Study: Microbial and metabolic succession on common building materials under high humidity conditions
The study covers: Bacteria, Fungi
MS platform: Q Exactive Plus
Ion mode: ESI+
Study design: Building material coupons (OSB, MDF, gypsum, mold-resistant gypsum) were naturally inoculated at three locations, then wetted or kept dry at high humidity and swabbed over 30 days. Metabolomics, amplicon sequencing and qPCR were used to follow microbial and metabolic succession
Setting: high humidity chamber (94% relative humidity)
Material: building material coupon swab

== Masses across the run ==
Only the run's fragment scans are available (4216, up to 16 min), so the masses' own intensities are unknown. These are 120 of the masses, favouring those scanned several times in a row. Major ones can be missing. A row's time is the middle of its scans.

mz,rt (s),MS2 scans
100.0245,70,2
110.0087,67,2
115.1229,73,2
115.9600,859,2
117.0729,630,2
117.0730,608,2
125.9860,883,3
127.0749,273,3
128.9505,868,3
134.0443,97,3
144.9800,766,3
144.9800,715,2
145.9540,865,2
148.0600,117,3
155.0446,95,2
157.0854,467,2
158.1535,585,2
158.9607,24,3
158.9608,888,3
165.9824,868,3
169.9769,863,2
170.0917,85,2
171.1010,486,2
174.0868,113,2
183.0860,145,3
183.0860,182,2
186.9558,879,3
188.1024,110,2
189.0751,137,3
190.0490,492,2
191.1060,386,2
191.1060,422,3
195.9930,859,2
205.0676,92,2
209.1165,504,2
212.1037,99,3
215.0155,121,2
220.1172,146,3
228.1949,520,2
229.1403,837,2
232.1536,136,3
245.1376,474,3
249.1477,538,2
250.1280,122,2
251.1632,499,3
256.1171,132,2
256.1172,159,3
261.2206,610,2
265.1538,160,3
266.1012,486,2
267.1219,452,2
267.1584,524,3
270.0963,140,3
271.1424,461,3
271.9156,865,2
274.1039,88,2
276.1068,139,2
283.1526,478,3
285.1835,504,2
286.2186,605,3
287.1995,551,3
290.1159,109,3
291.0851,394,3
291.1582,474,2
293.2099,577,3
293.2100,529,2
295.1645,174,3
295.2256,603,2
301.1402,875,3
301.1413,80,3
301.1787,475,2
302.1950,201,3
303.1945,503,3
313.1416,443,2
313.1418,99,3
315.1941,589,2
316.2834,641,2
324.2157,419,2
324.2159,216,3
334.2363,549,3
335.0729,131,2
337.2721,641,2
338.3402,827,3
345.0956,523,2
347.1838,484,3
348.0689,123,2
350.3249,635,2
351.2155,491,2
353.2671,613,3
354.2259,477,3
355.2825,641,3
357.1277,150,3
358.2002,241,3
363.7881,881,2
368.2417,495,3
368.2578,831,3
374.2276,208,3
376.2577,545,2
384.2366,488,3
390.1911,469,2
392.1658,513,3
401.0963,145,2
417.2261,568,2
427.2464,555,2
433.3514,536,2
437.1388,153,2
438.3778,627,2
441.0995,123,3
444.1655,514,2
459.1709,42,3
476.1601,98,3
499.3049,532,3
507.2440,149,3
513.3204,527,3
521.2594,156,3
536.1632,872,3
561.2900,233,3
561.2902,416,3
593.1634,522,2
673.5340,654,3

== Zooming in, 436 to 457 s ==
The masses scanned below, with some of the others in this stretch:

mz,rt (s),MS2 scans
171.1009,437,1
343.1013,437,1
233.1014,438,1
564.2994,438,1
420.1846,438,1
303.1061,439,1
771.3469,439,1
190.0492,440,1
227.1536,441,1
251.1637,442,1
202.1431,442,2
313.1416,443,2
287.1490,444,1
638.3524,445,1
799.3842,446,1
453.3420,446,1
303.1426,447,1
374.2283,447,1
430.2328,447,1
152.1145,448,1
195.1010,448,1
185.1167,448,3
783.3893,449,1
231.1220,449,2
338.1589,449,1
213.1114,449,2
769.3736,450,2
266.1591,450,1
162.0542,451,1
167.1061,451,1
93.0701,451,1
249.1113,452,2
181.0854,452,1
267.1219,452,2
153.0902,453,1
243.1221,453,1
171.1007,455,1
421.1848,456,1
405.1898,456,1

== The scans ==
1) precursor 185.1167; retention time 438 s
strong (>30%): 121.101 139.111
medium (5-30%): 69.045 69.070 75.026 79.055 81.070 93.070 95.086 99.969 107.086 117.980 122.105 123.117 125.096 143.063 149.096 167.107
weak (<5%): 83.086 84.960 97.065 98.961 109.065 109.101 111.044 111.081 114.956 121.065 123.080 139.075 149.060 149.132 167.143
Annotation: Likely formula C10H16O3 ([M+H]+, ion C10H17O3+). (p = 0.82).
Peak assignments: m/z 167.107 C10H15O2+ (loss of H2O); m/z 149.096 C10H13O+ (loss of 2 H2O); m/z 139.111 C9H15O+ (loss of CH2O2); m/z 125.096 C8H13O+ (loss of C2H4O2); m/z 123.117 C9H15+ (loss of CH2O3); m/z 121.101 C9H13+ (loss of CH2O2 + H2O); m/z 111.081 C7H11O+ (loss of C3H6O2); m/z 109.101 C8H13+ (loss of C2H4O3); m/z 109.065 C7H9O+ (loss of C3H8O2); m/z 107.086 C8H11+ (loss of C2H6O3); m/z 97.065 C6H9O+ (loss of C4H8O2); m/z 95.086 C7H11+ (loss of C3H6O3); m/z 93.070 C7H9+ (loss of C3H8O3); m/z 81.070 C6H9+; m/z 79.055 C6H7+; m/z 69.070 C5H9+

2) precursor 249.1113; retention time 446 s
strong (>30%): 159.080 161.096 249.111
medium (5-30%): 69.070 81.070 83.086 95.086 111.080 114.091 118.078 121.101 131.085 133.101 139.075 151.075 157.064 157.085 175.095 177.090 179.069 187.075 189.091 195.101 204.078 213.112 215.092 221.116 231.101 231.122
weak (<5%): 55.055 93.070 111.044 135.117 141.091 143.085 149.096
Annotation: The ion is C14H17O4+. (p = 0.99).
Peak assignments: m/z 249.111 C14H17O4+ precursor; m/z 231.101 C14H15O3+ (loss of H2O); m/z 221.116 C13H17O3+ (loss of CO); m/z 204.078 C12H12O3+•; m/z 195.101 C11H15O3+ (loss of C3H2O); m/z 189.091 C12H13O2+ (loss of C2H4O2); m/z 187.075 C12H11O2+ (loss of C2H6O2); m/z 179.069 C10H11O3+ (loss of C4H6O); m/z 177.090 C11H13O2+ (loss of C3H4O2); m/z 161.096 C11H13O+ (loss of C3H4O3); m/z 159.080 C11H11O+ (loss of C3H6O3); m/z 157.085 C8H13O3+ (loss of C6H4O); m/z 157.064 C11H9O+ (loss of C3H8O3); m/z 151.075 C9H11O2+ (loss of C5H6O2); m/z 149.096 C10H13O+; m/z 143.085 C11H11+; m/z 141.091 C8H13O2+; m/z 139.075 C8H11O2+; m/z 135.117 C10H15+; m/z 133.101 C10H13+; m/z 131.085 C10H11+; m/z 121.101 C9H13+; m/z 118.078 C9H10+•; m/z 111.080 C7H11O+; m/z 111.044 C6H7O2+; m/z 95.086 C7H11+; m/z 93.070 C7H9+; m/z 83.086 C6H11+; m/z 81.070 C6H9+; m/z 69.070 C5H9+; m/z 55.055 C4H7+

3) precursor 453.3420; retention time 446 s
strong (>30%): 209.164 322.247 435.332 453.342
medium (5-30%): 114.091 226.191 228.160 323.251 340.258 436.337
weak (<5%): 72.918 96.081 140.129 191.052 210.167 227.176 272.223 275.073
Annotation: The ion is C24H45N4O4+. (p = 0.98). Likely class: Lactams.
Peak assignments: m/z 453.342 C24H45N4O4+ precursor; m/z 435.332 C24H43N4O3+ (loss of H2O); m/z 340.258 C18H34N3O3+; m/z 228.160 C12H22NO3+; m/z 226.191 C12H24N3O+; m/z 209.164 C12H21N2O+; m/z 114.091 C6H12NO+; m/z 96.081 C6H10N+

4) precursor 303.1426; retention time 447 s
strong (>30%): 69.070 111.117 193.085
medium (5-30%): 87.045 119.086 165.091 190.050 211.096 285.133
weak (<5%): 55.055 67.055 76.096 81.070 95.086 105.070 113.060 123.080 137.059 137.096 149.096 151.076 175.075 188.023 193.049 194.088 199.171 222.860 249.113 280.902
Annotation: Likely formula C14H22O7 ([M+H]+, ion C14H23O7+). (p = 0.80).
Peak assignments: m/z 285.133 C14H21O6+ (loss of H2O); m/z 211.096 C11H15O4+ (loss of C3H8O3); m/z 193.085 C11H13O3+; m/z 175.075 C11H11O2+; m/z 165.091 C10H13O2+; m/z 119.086 C9H11+; m/z 111.117 C8H15+; m/z 105.070 C8H9+; m/z 87.045 C4H7O2+; m/z 69.070 C5H9+

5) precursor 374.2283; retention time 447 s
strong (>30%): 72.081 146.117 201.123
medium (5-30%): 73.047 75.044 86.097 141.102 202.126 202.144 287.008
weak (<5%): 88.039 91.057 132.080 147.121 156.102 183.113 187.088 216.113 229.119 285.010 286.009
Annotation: Likely formula C17H31N3O6 ([M+H]+, ion C17H32N3O6+). (p = 0.96). Likely class: Polypeptides.
Peak assignments: m/z 202.144 C10H20NO3+; m/z 201.123 C9H17N2O3+; m/z 146.117 C7H16NO2+; m/z 141.102 C7H13N2O+; m/z 86.097 C5H12N+; m/z 75.044 C3H7O2+; m/z 72.081 C4H10N+

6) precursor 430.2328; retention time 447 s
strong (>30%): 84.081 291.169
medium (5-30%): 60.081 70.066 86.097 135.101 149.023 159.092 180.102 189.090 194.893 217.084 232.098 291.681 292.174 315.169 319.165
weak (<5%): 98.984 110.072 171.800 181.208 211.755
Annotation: By mass alone: 159.092 C10H11N2+, 135.101 C6H15O3+, 86.097 C5H12N+, 84.081 C5H10N+, 70.066 C4H8N+, 60.081 C3H10N+. Commonly read as 84.081 (lysine or pipecolate immonium), though other structures fit. Tentative formulas, best first: C23H32N3O5+ 0.20.

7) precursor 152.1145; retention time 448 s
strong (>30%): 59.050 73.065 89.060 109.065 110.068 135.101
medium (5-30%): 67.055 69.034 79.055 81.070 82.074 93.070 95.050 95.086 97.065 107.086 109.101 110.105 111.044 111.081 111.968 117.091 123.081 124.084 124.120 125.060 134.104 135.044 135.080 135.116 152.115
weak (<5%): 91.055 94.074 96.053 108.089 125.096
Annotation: Likely formula C10H14O ([M+H]+, ion C10H15O+). What was isolated is the M+1 isotope of that ion. (p = 0.72)

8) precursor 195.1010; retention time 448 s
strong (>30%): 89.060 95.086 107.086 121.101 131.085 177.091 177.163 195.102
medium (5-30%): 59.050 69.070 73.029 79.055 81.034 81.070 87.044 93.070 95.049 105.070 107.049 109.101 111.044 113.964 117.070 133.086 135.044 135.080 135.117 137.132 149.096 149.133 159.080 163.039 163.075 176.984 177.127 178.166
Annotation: Likely formula C11H14O3 ([M+H]+, ion C11H15O3+). (p = 0.92).
Peak assignments: m/z 195.102 C11H15O3+ precursor; m/z 177.091 C11H13O2+ (loss of H2O); m/z 163.075 C10H11O2+ (loss of CH4O); m/z 159.080 C11H11O+ (loss of 2 H2O); m/z 149.096 C10H13O+ (loss of CH2O2); m/z 135.080 C9H11O+ (loss of C2H4O2); m/z 135.044 C8H7O2+ (loss of C3H8O); m/z 131.085 C10H11+ (loss of CH2O2 + H2O); m/z 121.101 C9H13+ (loss of C2H2O3); m/z 117.070 C9H9+ (loss of C2H6O3); m/z 111.044 C6H7O2+ (loss of C5H8O); m/z 109.101 C8H13+ (loss of C3H2O3); m/z 107.086 C8H11+ (loss of C3H4O3); m/z 107.049 C7H7O+ (loss of C4H8O2); m/z 105.070 C8H9+ (loss of C3H6O3); m/z 95.086 C7H11+; m/z 95.049 C6H7O+; m/z 93.070 C7H9+; m/z 87.044 C4H7O2+; m/z 81.070 C6H9+; m/z 81.034 C5H5O+; m/z 79.055 C6H7+; m/z 73.029 C3H5O2+; m/z 69.070 C5H9+; m/z 59.050 C3H7O+

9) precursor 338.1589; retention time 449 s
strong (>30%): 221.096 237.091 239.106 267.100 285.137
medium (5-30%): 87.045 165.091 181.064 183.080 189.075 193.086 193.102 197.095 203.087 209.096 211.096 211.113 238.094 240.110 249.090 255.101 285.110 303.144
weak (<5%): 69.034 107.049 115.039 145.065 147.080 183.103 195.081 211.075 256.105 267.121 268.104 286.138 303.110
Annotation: The ion is C17H24NO6+. (p = 0.96).
Peak assignments: m/z 285.137 C17H19NO3+•; m/z 267.100 C17H15O3+; m/z 255.101 C16H15O3+; m/z 249.090 C17H13O2+; m/z 239.106 C16H15O2+; m/z 237.091 C16H13O2+; m/z 221.096 C16H13O+; m/z 211.096 C11H15O4+; m/z 211.075 C14H11O2+; m/z 209.096 C15H13O+; m/z 203.087 C16H11+; m/z 197.095 C14H13O+; m/z 193.102 C15H13+; m/z 193.086 C11H13O3+; m/z 189.075 C8H13O5+; m/z 183.080 C13H11O+; m/z 181.064 C13H9O+; m/z 165.091 C10H13O2+; m/z 87.045 C4H7O2+

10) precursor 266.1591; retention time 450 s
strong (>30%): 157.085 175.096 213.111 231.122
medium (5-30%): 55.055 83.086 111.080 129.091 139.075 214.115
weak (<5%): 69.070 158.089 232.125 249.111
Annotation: Tentatively the lipid MG 8:1;O2 (C11H20O6, [M+NH4]+). (p = 0.77).
Peak assignments: m/z 231.122 C11H19O5+ (loss of H2O + NH3); m/z 213.111 C11H17O4+ (loss of 2 H2O + NH3); m/z 175.096 C8H15O4+ (loss of C3H9NO2); m/z 157.085 C8H13O3+; m/z 139.075 C8H11O2+; m/z 129.091 C7H13O2+; m/z 111.080 C7H11O+; m/z 83.086 C6H11+; m/z 55.055 C4H7+

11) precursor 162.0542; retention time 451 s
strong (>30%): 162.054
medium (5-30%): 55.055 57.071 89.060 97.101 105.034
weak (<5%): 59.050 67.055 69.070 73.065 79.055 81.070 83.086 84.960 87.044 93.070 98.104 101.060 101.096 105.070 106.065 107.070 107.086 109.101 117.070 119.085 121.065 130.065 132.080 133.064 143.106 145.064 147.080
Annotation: Tentative composition C9H8NO2+.

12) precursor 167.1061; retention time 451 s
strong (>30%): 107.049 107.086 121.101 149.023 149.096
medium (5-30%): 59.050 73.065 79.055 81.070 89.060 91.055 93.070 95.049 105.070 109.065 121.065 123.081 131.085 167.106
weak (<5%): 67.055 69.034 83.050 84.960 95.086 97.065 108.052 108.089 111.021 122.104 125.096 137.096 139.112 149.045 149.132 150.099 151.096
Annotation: The ion is C10H15O2+. (p = 1.00).
Peak assignments: m/z 167.106 C10H15O2+ precursor; m/z 149.096 C10H13O+ (loss of H2O); m/z 139.112 C9H15O+ (loss of CO); m/z 131.085 C10H11+ (loss of 2 H2O); m/z 125.096 C8H13O+ (loss of C2H2O); m/z 123.081 C8H11O+ (loss of C2H4O); m/z 121.101 C9H13+ (loss of CH2O2); m/z 121.065 C8H9O+ (loss of C2H6O); m/z 109.065 C7H9O+ (loss of C3H6O); m/z 107.086 C8H11+ (loss of C2H4O2); m/z 107.049 C7H7O+ (loss of C3H8O); m/z 105.070 C8H9+ (loss of C2H6O2); m/z 95.086 C7H11+ (loss of C3H4O2); m/z 95.049 C6H7O+ (loss of C4H8O); m/z 93.070 C7H9+ (loss of C3H6O2); m/z 91.055 C7H7+ (loss of C3H8O2); m/z 81.070 C6H9+ (loss of C4H6O2); m/z 79.055 C6H7+ (loss of C4H8O2); m/z 73.065 C4H9O+ (loss of C6H6O); m/z 59.050 C3H7O+

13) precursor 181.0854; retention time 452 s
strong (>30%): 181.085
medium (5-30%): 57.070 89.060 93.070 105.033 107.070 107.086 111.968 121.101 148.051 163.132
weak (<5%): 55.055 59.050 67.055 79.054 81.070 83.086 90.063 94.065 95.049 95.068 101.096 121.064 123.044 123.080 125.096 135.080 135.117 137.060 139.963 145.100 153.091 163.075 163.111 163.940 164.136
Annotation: The ion is C10H13O3+. (p = 1.00).
Peak assignments: m/z 181.085 C10H13O3+ precursor; m/z 163.075 C10H11O2+ (loss of H2O); m/z 153.091 C9H13O2+ (loss of CO); m/z 148.051 C9H8O2+•; m/z 137.060 C8H9O2+ (loss of C2H4O); m/z 135.080 C9H11O+ (loss of CH2O2); m/z 125.096 C8H13O+ (loss of C2O2); m/z 123.080 C8H11O+ (loss of C2H2O2); m/z 123.044 C7H7O2+ (loss of C3H6O); m/z 121.064 C8H9O+ (loss of C2H4O2); m/z 107.086 C8H11+ (loss of C2H2O3); m/z 105.033 C7H5O+ (loss of C3H8O2); m/z 95.049 C6H7O+ (loss of C4H6O2); m/z 93.070 C7H9+ (loss of C3H4O3); m/z 89.060 C4H9O2+ (loss of C6H4O); m/z 83.086 C6H11+ (loss of C4H2O3); m/z 81.070 C6H9+; m/z 79.054 C6H7+; m/z 67.055 C5H7+; m/z 59.050 C3H7O+; m/z 57.070 C4H9+; m/z 55.055 C4H7+

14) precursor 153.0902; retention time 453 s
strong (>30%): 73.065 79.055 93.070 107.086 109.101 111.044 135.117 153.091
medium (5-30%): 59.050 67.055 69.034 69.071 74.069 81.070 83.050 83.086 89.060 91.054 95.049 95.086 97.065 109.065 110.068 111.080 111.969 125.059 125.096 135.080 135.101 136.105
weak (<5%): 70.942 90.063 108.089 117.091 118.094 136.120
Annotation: The ion is C9H13O2+. (p = 1.00).
Peak assignments: m/z 153.091 C9H13O2+ precursor; m/z 135.080 C9H11O+ (loss of H2O); m/z 125.096 C8H13O+ (loss of CO); m/z 125.059 C7H9O2+ (loss of C2H4); m/z 111.080 C7H11O+ (loss of C2H2O); m/z 111.044 C6H7O2+ (loss of C3H6); m/z 109.101 C8H13+ (loss of CO2); m/z 109.065 C7H9O+ (loss of C2H4O); m/z 107.086 C8H11+ (loss of CH2O2); m/z 97.065 C6H9O+ (loss of C3H4O); m/z 95.086 C7H11+ (loss of C2H2O2); m/z 95.049 C6H7O+ (loss of C3H6O); m/z 93.070 C7H9+ (loss of C2H4O2); m/z 91.054 C7H7+ (loss of C2H6O2); m/z 83.086 C6H11+ (loss of C3H2O2); m/z 83.050 C5H7O+ (loss of C4H6O); m/z 81.070 C6H9+ (loss of C3H4O2); m/z 79.055 C6H7+ (loss of C3H6O2); m/z 73.065 C4H9O+ (loss of C5H4O); m/z 69.071 C5H9+ (loss of C4H4O2); m/z 69.034 C4H5O+ (loss of C5H8O); m/z 67.055 C5H7+ (loss of C4H6O2); m/z 59.050 C3H7O+ (loss of C6H6O)

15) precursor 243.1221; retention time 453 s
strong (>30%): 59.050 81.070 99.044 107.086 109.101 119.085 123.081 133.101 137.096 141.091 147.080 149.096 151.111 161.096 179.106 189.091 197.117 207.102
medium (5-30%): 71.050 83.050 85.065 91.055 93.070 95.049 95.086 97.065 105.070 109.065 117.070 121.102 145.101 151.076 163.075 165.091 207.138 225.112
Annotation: Likely formula C12H18O5 ([M+H]+, ion C12H19O5+). (p = 0.80).
Peak assignments: m/z 225.112 C12H17O4+ (loss of H2O); m/z 207.102 C12H15O3+ (loss of 2 H2O); m/z 197.117 C11H17O3+ (loss of CH2O2); m/z 189.091 C12H13O2+ (loss of 3 H2O); m/z 179.106 C11H15O2+ (loss of CH2O2 + H2O); m/z 165.091 C10H13O2+ (loss of C2H6O3); m/z 163.075 C10H11O2+; m/z 161.096 C11H13O+; m/z 151.111 C10H15O+ (loss of C2H4O4); m/z 151.076 C9H11O2+ (loss of C3H8O3); m/z 149.096 C10H13O+ (loss of C2H6O4); m/z 147.080 C10H11O+; m/z 145.101 C11H13+; m/z 141.091 C8H13O2+; m/z 137.096 C9H13O+; m/z 133.101 C10H13+; m/z 123.081 C8H11O+; m/z 121.102 C9H13+; m/z 119.085 C9H11+; m/z 117.070 C9H9+; m/z 109.101 C8H13+; m/z 109.065 C7H9O+; m/z 107.086 C8H11+; m/z 105.070 C8H9+; m/z 99.044 C5H7O2+; m/z 97.065 C6H9O+; m/z 95.086 C7H11+; m/z 95.049 C6H7O+; m/z 93.070 C7H9+; m/z 91.055 C7H7+; m/z 85.065 C5H9O+; m/z 83.050 C5H7O+; m/z 81.070 C6H9+; m/z 71.050 C4H7O+; m/z 59.050 C3H7O+

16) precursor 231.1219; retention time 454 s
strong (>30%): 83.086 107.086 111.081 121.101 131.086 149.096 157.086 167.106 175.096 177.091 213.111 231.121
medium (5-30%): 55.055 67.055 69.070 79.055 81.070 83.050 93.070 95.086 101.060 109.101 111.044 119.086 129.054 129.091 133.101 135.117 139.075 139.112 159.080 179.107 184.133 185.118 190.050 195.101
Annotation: Elutes with scan 10, and together they fit one molecule, C11H20O6, as [M+NH4]+ there and [M+H-H2O]+ here. That would make the ion C11H19O5+.
Peak assignments: m/z 231.121 C11H19O5+ precursor; m/z 213.111 C11H17O4+ (loss of H2O); m/z 195.101 C11H15O3+ (loss of 2 H2O); m/z 185.118 C10H17O3+ (loss of CH2O2); m/z 177.091 C11H13O2+ (loss of 3 H2O); m/z 175.096 C8H15O4+ (loss of C3H4O); m/z 167.106 C10H15O2+ (loss of CH2O2 + H2O); m/z 159.080 C11H11O+; m/z 157.086 C8H13O3+ (loss of C3H6O2); m/z 149.096 C10H13O+; m/z 139.112 C9H15O+ (loss of C2H4O4); m/z 139.075 C8H11O2+ (loss of C3H8O3); m/z 135.117 C10H15+ (loss of CH4O5); m/z 133.101 C10H13+; m/z 131.086 C10H11+; m/z 129.091 C7H13O2+; m/z 129.054 C6H9O3+; m/z 121.101 C9H13+; m/z 119.086 C9H11+; m/z 111.081 C7H11O+; m/z 111.044 C6H7O2+; m/z 109.101 C8H13+; m/z 107.086 C8H11+; m/z 101.060 C5H9O2+; m/z 95.086 C7H11+; m/z 93.070 C7H9+; m/z 83.086 C6H11+; m/z 83.050 C5H7O+; m/z 81.070 C6H9+; m/z 79.055 C6H7+; m/z 69.070 C5H9+; m/z 67.055 C5H7+; m/z 55.055 C4H7+

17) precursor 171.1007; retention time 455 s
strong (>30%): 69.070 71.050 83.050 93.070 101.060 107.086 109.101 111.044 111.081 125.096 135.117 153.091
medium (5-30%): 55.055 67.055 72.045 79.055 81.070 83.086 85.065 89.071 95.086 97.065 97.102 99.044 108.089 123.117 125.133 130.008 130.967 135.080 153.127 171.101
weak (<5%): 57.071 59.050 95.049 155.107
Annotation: Likely formula C9H14O3 ([M+H]+, ion C9H15O3+). (p = 0.92).
Peak assignments: m/z 171.101 C9H15O3+ precursor; m/z 153.091 C9H13O2+ (loss of H2O); m/z 135.080 C9H11O+ (loss of 2 H2O); m/z 125.096 C8H13O+ (loss of CH2O2); m/z 111.081 C7H11O+ (loss of C2H4O2); m/z 111.044 C6H7O2+ (loss of C3H8O); m/z 109.101 C8H13+ (loss of CH2O3); m/z 107.086 C8H11+ (loss of CH2O2 + H2O); m/z 101.060 C5H9O2+ (loss of C4H6O); m/z 99.044 C5H7O2+ (loss of C4H8O); m/z 97.102 C7H13+ (loss of C2H2O3); m/z 97.065 C6H9O+ (loss of C3H6O2); m/z 95.086 C7H11+ (loss of C2H4O3); m/z 95.049 C6H7O+ (loss of C3H8O2); m/z 93.070 C7H9+ (loss of C2H6O3); m/z 85.065 C5H9O+ (loss of C4H6O2); m/z 83.086 C6H11+ (loss of C3H4O3); m/z 83.050 C5H7O+ (loss of C4H8O2); m/z 81.070 C6H9+ (loss of C3H6O3); m/z 79.055 C6H7+ (loss of C3H8O3); m/z 71.050 C4H7O+; m/z 69.070 C5H9+; m/z 67.055 C5H7+; m/z 59.050 C3H7O+; m/z 57.071 C4H9+; m/z 55.055 C4H7+

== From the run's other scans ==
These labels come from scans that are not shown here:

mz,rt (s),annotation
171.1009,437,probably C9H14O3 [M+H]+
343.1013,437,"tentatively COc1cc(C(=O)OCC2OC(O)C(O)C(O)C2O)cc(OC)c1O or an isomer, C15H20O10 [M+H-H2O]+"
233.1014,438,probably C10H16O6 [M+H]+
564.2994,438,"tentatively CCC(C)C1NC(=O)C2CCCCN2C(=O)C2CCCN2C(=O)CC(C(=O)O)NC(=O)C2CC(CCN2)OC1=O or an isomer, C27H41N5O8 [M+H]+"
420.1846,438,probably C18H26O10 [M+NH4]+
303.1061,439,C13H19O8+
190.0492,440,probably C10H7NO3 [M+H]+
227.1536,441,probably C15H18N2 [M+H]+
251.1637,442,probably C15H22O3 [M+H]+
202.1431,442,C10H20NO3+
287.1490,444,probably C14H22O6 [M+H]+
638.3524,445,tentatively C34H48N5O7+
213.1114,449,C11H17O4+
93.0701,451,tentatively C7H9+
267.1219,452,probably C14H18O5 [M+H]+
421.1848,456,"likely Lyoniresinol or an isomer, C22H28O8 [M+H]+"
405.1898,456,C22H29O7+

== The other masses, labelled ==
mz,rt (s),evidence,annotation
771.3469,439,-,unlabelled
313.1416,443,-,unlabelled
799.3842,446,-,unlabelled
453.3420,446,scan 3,C24H45N4O4+
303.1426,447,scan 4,probably C14H22O7 [M+H]+
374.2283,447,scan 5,probably C17H31N3O6 [M+H]+
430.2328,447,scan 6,unlabelled
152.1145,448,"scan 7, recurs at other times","perhaps an isotope peak of C10H15O+ (perhaps background, or a peak's tail)"
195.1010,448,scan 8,probably C11H14O3 [M+H]+
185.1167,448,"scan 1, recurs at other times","probably C10H16O3 [M+H]+ (perhaps background, or a peak's tail)"
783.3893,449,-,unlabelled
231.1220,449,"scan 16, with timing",probably [M+H-H2O]+ of the molecule that gives 266.1591 (tentatively MG 8:1;O2)
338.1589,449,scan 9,C17H24NO6+
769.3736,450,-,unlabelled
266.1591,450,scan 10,"tentatively MG 8:1;O2, C11H20O6 [M+NH4]+"
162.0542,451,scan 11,tentatively C9H8NO2+
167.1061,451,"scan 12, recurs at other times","C10H15O2+ (perhaps background, or a peak's tail)"
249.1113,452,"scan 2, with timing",probably [M+H-H2O]+ of the molecule that gives 267.1219 (C14H18O5)
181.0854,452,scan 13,C10H13O3+
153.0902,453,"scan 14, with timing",probably [M+H-H2O]+ of the molecule that gives 171.1007 (C9H14O3)
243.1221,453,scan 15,probably C12H18O5 [M+H]+
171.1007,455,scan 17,probably C9H14O3 [M+H]+

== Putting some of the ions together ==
- At 450 s, 2 masses probably come from one molecule, tentatively MG 8:1;O2 (C11H20O6): 266.1591 [M+NH4]+ and 231.1220 [M+H-H2O]+.
- At 452 s, 2 masses probably come from one molecule, C14H18O5: 267.1219 [M+H]+ and 249.1113 [M+H-H2O]+.
- At 455 s, 2 masses probably come from one molecule, C9H14O3: 171.1007 [M+H]+ and 153.0902 [M+H-H2O]+.